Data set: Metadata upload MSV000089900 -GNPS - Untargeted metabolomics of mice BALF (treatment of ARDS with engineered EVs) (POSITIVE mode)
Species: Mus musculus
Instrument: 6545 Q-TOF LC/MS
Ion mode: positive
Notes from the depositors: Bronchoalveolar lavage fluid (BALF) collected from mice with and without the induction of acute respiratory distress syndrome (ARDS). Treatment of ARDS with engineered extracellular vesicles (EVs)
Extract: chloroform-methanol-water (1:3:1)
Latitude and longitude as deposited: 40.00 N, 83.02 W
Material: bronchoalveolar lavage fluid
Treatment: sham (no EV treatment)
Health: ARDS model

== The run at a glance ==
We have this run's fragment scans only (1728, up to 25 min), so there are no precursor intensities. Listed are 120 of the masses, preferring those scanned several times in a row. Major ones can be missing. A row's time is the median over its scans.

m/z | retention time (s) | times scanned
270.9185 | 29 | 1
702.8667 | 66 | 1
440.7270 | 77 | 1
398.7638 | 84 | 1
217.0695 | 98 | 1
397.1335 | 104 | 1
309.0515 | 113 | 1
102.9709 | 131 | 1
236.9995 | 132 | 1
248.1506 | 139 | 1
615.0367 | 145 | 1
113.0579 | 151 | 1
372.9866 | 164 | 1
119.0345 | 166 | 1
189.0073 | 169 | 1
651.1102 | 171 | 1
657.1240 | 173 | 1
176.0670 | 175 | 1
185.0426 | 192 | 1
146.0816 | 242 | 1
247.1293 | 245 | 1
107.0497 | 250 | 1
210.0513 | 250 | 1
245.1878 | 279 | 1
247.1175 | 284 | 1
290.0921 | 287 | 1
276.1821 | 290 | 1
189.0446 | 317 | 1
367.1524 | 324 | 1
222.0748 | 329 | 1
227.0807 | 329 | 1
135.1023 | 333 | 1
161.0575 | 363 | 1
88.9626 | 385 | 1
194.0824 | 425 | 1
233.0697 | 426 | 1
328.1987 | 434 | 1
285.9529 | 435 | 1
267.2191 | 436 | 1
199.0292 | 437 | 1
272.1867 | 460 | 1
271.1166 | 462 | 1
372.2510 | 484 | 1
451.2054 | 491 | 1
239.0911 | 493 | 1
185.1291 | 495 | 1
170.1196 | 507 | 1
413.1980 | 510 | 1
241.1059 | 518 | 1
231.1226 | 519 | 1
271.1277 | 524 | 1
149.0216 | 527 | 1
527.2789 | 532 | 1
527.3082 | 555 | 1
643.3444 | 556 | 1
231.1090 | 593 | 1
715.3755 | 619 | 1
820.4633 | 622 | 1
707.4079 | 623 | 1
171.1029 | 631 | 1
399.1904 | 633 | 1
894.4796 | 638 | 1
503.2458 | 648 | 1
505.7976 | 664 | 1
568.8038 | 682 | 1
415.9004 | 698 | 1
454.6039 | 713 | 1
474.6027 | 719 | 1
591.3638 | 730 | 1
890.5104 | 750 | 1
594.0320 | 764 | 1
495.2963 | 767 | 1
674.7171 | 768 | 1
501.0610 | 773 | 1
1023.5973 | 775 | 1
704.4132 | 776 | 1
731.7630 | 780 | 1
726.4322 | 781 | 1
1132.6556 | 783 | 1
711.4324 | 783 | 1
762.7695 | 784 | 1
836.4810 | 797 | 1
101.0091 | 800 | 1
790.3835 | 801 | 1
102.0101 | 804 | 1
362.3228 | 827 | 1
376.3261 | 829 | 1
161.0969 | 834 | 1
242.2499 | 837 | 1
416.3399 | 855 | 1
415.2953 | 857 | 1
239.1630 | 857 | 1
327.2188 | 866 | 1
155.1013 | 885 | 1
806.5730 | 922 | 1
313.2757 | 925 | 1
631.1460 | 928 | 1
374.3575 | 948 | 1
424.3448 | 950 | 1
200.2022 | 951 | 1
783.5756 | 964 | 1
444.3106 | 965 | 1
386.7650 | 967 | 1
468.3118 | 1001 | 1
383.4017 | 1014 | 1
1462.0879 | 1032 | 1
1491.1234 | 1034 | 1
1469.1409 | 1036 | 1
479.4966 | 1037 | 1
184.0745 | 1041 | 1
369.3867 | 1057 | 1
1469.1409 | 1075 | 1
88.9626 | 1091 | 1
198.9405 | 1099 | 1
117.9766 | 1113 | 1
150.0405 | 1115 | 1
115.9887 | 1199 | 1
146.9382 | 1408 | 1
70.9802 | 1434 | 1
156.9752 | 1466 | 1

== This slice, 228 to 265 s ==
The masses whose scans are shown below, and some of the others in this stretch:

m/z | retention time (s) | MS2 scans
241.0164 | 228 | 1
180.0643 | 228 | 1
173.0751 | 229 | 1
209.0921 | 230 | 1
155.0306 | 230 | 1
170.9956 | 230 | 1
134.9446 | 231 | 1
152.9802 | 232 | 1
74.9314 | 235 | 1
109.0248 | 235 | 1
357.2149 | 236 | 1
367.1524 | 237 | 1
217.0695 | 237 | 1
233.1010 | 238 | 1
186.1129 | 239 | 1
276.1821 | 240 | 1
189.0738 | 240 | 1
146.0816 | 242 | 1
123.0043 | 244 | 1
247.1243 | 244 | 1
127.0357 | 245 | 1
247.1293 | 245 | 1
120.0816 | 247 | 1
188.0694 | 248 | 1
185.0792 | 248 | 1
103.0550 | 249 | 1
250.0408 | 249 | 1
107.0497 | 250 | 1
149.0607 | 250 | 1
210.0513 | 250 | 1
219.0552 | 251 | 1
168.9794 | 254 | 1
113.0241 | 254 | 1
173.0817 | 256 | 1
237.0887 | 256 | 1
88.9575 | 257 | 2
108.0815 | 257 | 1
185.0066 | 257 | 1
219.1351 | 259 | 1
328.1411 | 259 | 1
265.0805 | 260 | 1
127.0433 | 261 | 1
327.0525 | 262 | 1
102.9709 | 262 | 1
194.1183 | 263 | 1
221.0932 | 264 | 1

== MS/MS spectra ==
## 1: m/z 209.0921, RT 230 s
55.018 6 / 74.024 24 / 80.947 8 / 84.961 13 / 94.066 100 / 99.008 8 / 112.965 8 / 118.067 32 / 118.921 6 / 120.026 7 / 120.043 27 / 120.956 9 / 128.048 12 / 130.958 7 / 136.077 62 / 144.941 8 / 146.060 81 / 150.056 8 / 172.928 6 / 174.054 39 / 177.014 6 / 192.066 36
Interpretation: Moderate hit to Kynurenine, Nc1ccccc1C(=O)CC(N)C(=O)O; C10H12N2O3 as [M+H]+. The formula is firmer than the structure. (Organic oxygen compounds / Organooxygen compounds).
Assigned peaks:
  192.066 = C10H10NO3+ (NH3 lost)
  150.056 = C8H8NO2+ (C2H5NO lost)
  146.060 = C9H8NO+ (CH5NO2 lost)
  136.077 = C8H10NO+ (C2H3NO2 lost)
  99.008 = C4H3O3+
  94.066 = C6H8N+
  74.024 = C2H4NO2+

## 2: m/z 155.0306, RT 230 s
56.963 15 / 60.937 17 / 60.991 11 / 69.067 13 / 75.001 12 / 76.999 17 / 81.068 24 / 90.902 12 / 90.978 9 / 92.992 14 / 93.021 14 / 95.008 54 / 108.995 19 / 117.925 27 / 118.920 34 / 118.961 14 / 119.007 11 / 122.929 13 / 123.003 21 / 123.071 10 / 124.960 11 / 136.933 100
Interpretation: Reads as inorganic or metal-containing ion. This scan alone may not settle the call.

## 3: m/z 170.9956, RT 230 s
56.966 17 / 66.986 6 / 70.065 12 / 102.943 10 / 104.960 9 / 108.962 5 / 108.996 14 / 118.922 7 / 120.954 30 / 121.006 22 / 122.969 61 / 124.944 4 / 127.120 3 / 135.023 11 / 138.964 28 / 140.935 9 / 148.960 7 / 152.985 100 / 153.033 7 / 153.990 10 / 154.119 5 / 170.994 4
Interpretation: Reads as inorganic or metal-containing ion.

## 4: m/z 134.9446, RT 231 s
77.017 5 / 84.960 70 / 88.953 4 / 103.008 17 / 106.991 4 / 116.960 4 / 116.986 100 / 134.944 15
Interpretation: Reads as inorganic or metal-containing ion.

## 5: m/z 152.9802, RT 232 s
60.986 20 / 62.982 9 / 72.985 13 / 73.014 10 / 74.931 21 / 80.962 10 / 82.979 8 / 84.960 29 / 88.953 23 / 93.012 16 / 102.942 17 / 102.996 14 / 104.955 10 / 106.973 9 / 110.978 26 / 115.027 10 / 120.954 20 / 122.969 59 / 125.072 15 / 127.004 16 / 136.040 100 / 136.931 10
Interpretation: Reads as inorganic or metal-containing ion. This scan alone may not settle the call.

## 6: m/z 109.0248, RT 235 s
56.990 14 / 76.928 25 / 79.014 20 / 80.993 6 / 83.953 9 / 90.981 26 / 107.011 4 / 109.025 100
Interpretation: Losses from the precursor: C2H4 to 80.993, CH2O to 79.014.

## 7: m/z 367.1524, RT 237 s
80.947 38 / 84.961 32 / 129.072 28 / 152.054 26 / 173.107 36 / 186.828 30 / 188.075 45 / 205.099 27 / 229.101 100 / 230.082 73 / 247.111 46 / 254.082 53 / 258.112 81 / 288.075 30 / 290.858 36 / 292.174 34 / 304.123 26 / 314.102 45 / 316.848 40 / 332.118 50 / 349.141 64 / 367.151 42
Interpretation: Composition C17H23N2O7+; not identified further. This scan alone may not settle the call.

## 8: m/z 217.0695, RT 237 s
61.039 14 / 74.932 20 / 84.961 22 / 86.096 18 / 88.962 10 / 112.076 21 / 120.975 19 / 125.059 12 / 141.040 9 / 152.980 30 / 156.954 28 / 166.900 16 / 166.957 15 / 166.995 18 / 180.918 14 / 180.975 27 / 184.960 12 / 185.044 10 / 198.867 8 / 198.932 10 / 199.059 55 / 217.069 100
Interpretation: Losses from the precursor: H2O to 199.059.

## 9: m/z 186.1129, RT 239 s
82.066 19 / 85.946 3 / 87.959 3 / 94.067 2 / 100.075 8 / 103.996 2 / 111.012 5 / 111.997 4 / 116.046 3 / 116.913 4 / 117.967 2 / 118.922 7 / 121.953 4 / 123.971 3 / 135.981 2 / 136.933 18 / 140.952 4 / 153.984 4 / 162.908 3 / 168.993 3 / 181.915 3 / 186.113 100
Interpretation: No confident match or formula.

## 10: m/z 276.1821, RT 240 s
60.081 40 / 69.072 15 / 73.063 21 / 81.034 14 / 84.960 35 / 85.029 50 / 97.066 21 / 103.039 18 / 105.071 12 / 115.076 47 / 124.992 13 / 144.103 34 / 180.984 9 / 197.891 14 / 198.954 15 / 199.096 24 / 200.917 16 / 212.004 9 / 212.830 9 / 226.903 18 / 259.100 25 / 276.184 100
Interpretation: acylcarnitine; CAR 6:0;O; C13H25NO5; [M+H]+.
Assigned peaks:
  276.184 = precursor
  144.103 = C7H14NO2+
  115.076 = C6H11O2+
  103.039 = C4H7O3+
  97.066 = C6H9O+
  85.029 = C4H5O2+
  81.034 = C5H5O+
  60.081 = C3H10N+

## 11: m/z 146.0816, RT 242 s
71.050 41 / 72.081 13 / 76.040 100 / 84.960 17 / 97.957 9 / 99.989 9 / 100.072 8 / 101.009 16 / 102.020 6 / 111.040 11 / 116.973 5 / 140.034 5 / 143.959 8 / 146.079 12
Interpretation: Likely formula C6H11NO3 ([M+H]+, ion C6H12NO3+). This scan alone may not settle the call.
Assigned peaks:
  76.040 = C2H6NO2+ (C4H6O lost)
  72.081 = C4H10N+ (C2H2O3 lost)
  71.050 = C4H7O+ (C2H5NO2 lost)
Chance of each structure for C6H11NO3 [M+H]+:
  N-butyrylglycine, CCCC(=O)NCC(=O)O: 28%
  N-Isobutyrylglycine, CC(C)C(=O)NCC(=O)O: 5%
  other: 67%

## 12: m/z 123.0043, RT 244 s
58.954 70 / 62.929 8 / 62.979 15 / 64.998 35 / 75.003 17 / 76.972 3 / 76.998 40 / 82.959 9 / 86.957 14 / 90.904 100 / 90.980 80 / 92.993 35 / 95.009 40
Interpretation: Reads as inorganic or metal-containing ion. This scan alone may not settle the call.

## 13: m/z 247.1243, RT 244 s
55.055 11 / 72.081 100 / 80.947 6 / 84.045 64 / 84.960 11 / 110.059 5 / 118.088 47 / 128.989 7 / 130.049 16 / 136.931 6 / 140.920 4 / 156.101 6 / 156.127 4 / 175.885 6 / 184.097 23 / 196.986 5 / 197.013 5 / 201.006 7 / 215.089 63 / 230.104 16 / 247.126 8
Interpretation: No confident match or formula.

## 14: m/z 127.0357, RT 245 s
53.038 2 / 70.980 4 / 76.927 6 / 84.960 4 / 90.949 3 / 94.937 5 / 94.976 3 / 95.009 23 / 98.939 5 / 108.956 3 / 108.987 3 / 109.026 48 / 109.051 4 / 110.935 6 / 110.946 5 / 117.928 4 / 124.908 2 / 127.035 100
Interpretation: Reads as magnesium adduct ion (MgC3H7N2O2+). This scan alone may not settle the call.

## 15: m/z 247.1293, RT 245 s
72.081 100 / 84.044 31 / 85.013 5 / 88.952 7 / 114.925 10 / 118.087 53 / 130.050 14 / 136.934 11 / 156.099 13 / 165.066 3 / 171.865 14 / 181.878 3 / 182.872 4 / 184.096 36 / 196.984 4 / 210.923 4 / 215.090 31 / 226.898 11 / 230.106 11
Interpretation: Likely formula C10H18N2O5 ([M+H]+, ion C10H19N2O5+). Likely class: Carboxylic acids and derivatives. This scan alone may not settle the call.
Assigned peaks:
  130.050 = C5H8NO3+
  118.087 = C5H12NO2+
  84.044 = C4H6NO+
  72.081 = C4H10N+

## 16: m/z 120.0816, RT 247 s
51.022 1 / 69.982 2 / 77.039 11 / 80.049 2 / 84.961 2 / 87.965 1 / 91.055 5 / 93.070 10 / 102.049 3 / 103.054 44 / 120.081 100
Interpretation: Composition C8H10N+; not identified further.
Assigned peaks:
  120.081 = precursor
  103.054 = C8H7+ (NH3 lost)
  93.070 = C7H9+ (HCN lost)
  91.055 = C7H7+ (CH3N lost)
  80.049 = C5H6N+ (C3H4 lost)
  77.039 = C6H5+ (C2H5N lost)

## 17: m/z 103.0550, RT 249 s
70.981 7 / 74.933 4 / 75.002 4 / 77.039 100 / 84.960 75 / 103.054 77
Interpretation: Composition C8H7+; not identified further. May be an in-source fragment.
Assigned peaks:
  103.054 = precursor
  77.039 = C6H5+ (C2H2 lost)

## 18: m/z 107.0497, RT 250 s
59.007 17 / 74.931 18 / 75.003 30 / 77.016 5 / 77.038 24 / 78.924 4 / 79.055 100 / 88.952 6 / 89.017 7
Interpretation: Tentative composition C7H7O+.
Assigned peaks:
  79.055 = C6H7+ (CO lost)
  77.038 = C6H5+ (CH2O lost)

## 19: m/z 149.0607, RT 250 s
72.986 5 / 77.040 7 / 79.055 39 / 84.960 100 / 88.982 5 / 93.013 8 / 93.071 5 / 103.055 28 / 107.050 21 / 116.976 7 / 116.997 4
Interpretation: Composition C9H9O2+; not identified further. This scan alone may not settle the call. Much of the strong signal is not assigned to this ion.

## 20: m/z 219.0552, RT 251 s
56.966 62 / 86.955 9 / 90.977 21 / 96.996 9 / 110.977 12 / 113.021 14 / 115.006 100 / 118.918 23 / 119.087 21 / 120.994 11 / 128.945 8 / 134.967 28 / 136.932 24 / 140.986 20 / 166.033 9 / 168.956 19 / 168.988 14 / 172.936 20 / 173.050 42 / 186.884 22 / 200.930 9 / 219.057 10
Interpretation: Reads as calcium adduct ion (CaC7H15O5+). This scan alone may not settle the call.

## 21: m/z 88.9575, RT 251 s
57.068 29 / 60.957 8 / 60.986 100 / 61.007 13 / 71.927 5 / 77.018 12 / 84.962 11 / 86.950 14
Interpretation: Reads as inorganic or metal-containing ion. This scan alone may not settle the call.

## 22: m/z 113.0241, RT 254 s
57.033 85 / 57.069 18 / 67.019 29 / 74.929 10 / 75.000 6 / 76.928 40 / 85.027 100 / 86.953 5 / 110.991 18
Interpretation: Composition C5H5O3+; not identified further. This scan alone may not settle the call.

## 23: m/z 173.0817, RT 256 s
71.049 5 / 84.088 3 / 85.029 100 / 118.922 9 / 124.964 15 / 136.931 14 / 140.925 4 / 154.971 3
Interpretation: Composition C8H13O4+; not identified further.
Assigned peaks:
  85.029 = C4H5O2+ (C4H8O2 lost)
  71.049 = C4H7O+

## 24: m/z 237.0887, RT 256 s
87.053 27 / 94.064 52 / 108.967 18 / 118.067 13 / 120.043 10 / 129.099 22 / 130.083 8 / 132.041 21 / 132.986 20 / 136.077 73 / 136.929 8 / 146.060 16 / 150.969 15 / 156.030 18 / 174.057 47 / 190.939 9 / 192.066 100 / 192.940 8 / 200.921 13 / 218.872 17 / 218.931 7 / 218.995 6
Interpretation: Tentatively Formylkynurenine, NC(CC(=O)c1ccccc1NC=O)C(=O)O (C11H12N2O4, [M+H]+).

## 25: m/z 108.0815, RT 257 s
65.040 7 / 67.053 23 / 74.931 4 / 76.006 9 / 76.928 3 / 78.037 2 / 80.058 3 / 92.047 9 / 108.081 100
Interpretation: Composition C7H10N+; not identified further. This scan alone may not settle the call.

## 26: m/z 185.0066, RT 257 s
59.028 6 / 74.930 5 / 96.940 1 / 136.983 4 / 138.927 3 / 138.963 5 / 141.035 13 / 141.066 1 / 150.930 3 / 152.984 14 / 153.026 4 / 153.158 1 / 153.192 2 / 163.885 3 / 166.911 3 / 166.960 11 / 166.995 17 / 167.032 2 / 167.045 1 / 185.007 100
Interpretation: Reads as inorganic or metal-containing ion. This scan alone may not settle the call.

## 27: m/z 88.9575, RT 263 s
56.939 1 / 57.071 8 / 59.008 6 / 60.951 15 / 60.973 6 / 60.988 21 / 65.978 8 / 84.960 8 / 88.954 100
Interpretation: Reads as inorganic or metal-containing ion.

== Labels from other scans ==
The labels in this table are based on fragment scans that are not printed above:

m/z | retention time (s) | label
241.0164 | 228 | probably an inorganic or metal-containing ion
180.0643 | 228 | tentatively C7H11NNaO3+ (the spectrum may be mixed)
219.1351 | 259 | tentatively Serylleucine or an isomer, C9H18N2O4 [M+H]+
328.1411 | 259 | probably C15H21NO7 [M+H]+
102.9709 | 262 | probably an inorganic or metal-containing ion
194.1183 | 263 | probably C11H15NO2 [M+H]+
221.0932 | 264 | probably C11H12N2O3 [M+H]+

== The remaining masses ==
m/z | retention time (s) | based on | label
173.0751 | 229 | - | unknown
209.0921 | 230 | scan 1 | tentatively Kynurenine or an isomer, C10H12N2O3 [M+H]+
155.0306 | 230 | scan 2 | probably an inorganic or metal-containing ion
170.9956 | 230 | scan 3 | probably an inorganic or metal-containing ion
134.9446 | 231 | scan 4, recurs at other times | probably an inorganic or metal-containing ion (perhaps background, or a peak's tail)
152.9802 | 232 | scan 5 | probably an inorganic or metal-containing ion
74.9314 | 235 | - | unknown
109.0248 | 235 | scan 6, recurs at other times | unknown (perhaps background, or a peak's tail)
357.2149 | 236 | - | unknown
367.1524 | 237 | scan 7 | probably C17H23N2O7+
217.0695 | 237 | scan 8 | unknown
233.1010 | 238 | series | probably a PEG-type polymer or detergent, one of a series 44.026 Da apart in neutral mass
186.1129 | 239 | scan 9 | unknown
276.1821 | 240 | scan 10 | CAR 6:0;O, C13H25NO5 [M+H]+
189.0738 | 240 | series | probably a PEG-type polymer or detergent, one of a series 44.026 Da apart in neutral mass
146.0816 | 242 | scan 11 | probably C6H11NO3 [M+H]+
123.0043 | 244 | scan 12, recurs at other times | probably an inorganic or metal-containing ion (perhaps background, or a peak's tail)
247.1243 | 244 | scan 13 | unknown
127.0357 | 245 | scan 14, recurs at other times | probably a magnesium adduct ion (perhaps background, or a peak's tail)
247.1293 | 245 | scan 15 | probably C10H18N2O5 [M+H]+
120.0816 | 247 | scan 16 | C8H10N+
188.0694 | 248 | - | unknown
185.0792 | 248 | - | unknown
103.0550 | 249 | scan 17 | probably C8H7+
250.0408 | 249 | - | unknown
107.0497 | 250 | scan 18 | tentatively C7H7O+
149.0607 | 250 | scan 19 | probably C9H9O2+ (the spectrum may be mixed)
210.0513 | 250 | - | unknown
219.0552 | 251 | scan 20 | probably a calcium adduct ion
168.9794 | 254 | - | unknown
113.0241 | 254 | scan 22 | probably C5H5O3+
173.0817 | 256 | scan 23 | C8H13O4+
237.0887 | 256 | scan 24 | tentatively Formylkynurenine, C11H12N2O4 [M+H]+
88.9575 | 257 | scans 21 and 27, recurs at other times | probably an inorganic or metal-containing ion (perhaps background, or a peak's tail)
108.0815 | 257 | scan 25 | probably C7H10N+
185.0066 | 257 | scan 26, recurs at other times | probably an inorganic or metal-containing ion (perhaps background, or a peak's tail)
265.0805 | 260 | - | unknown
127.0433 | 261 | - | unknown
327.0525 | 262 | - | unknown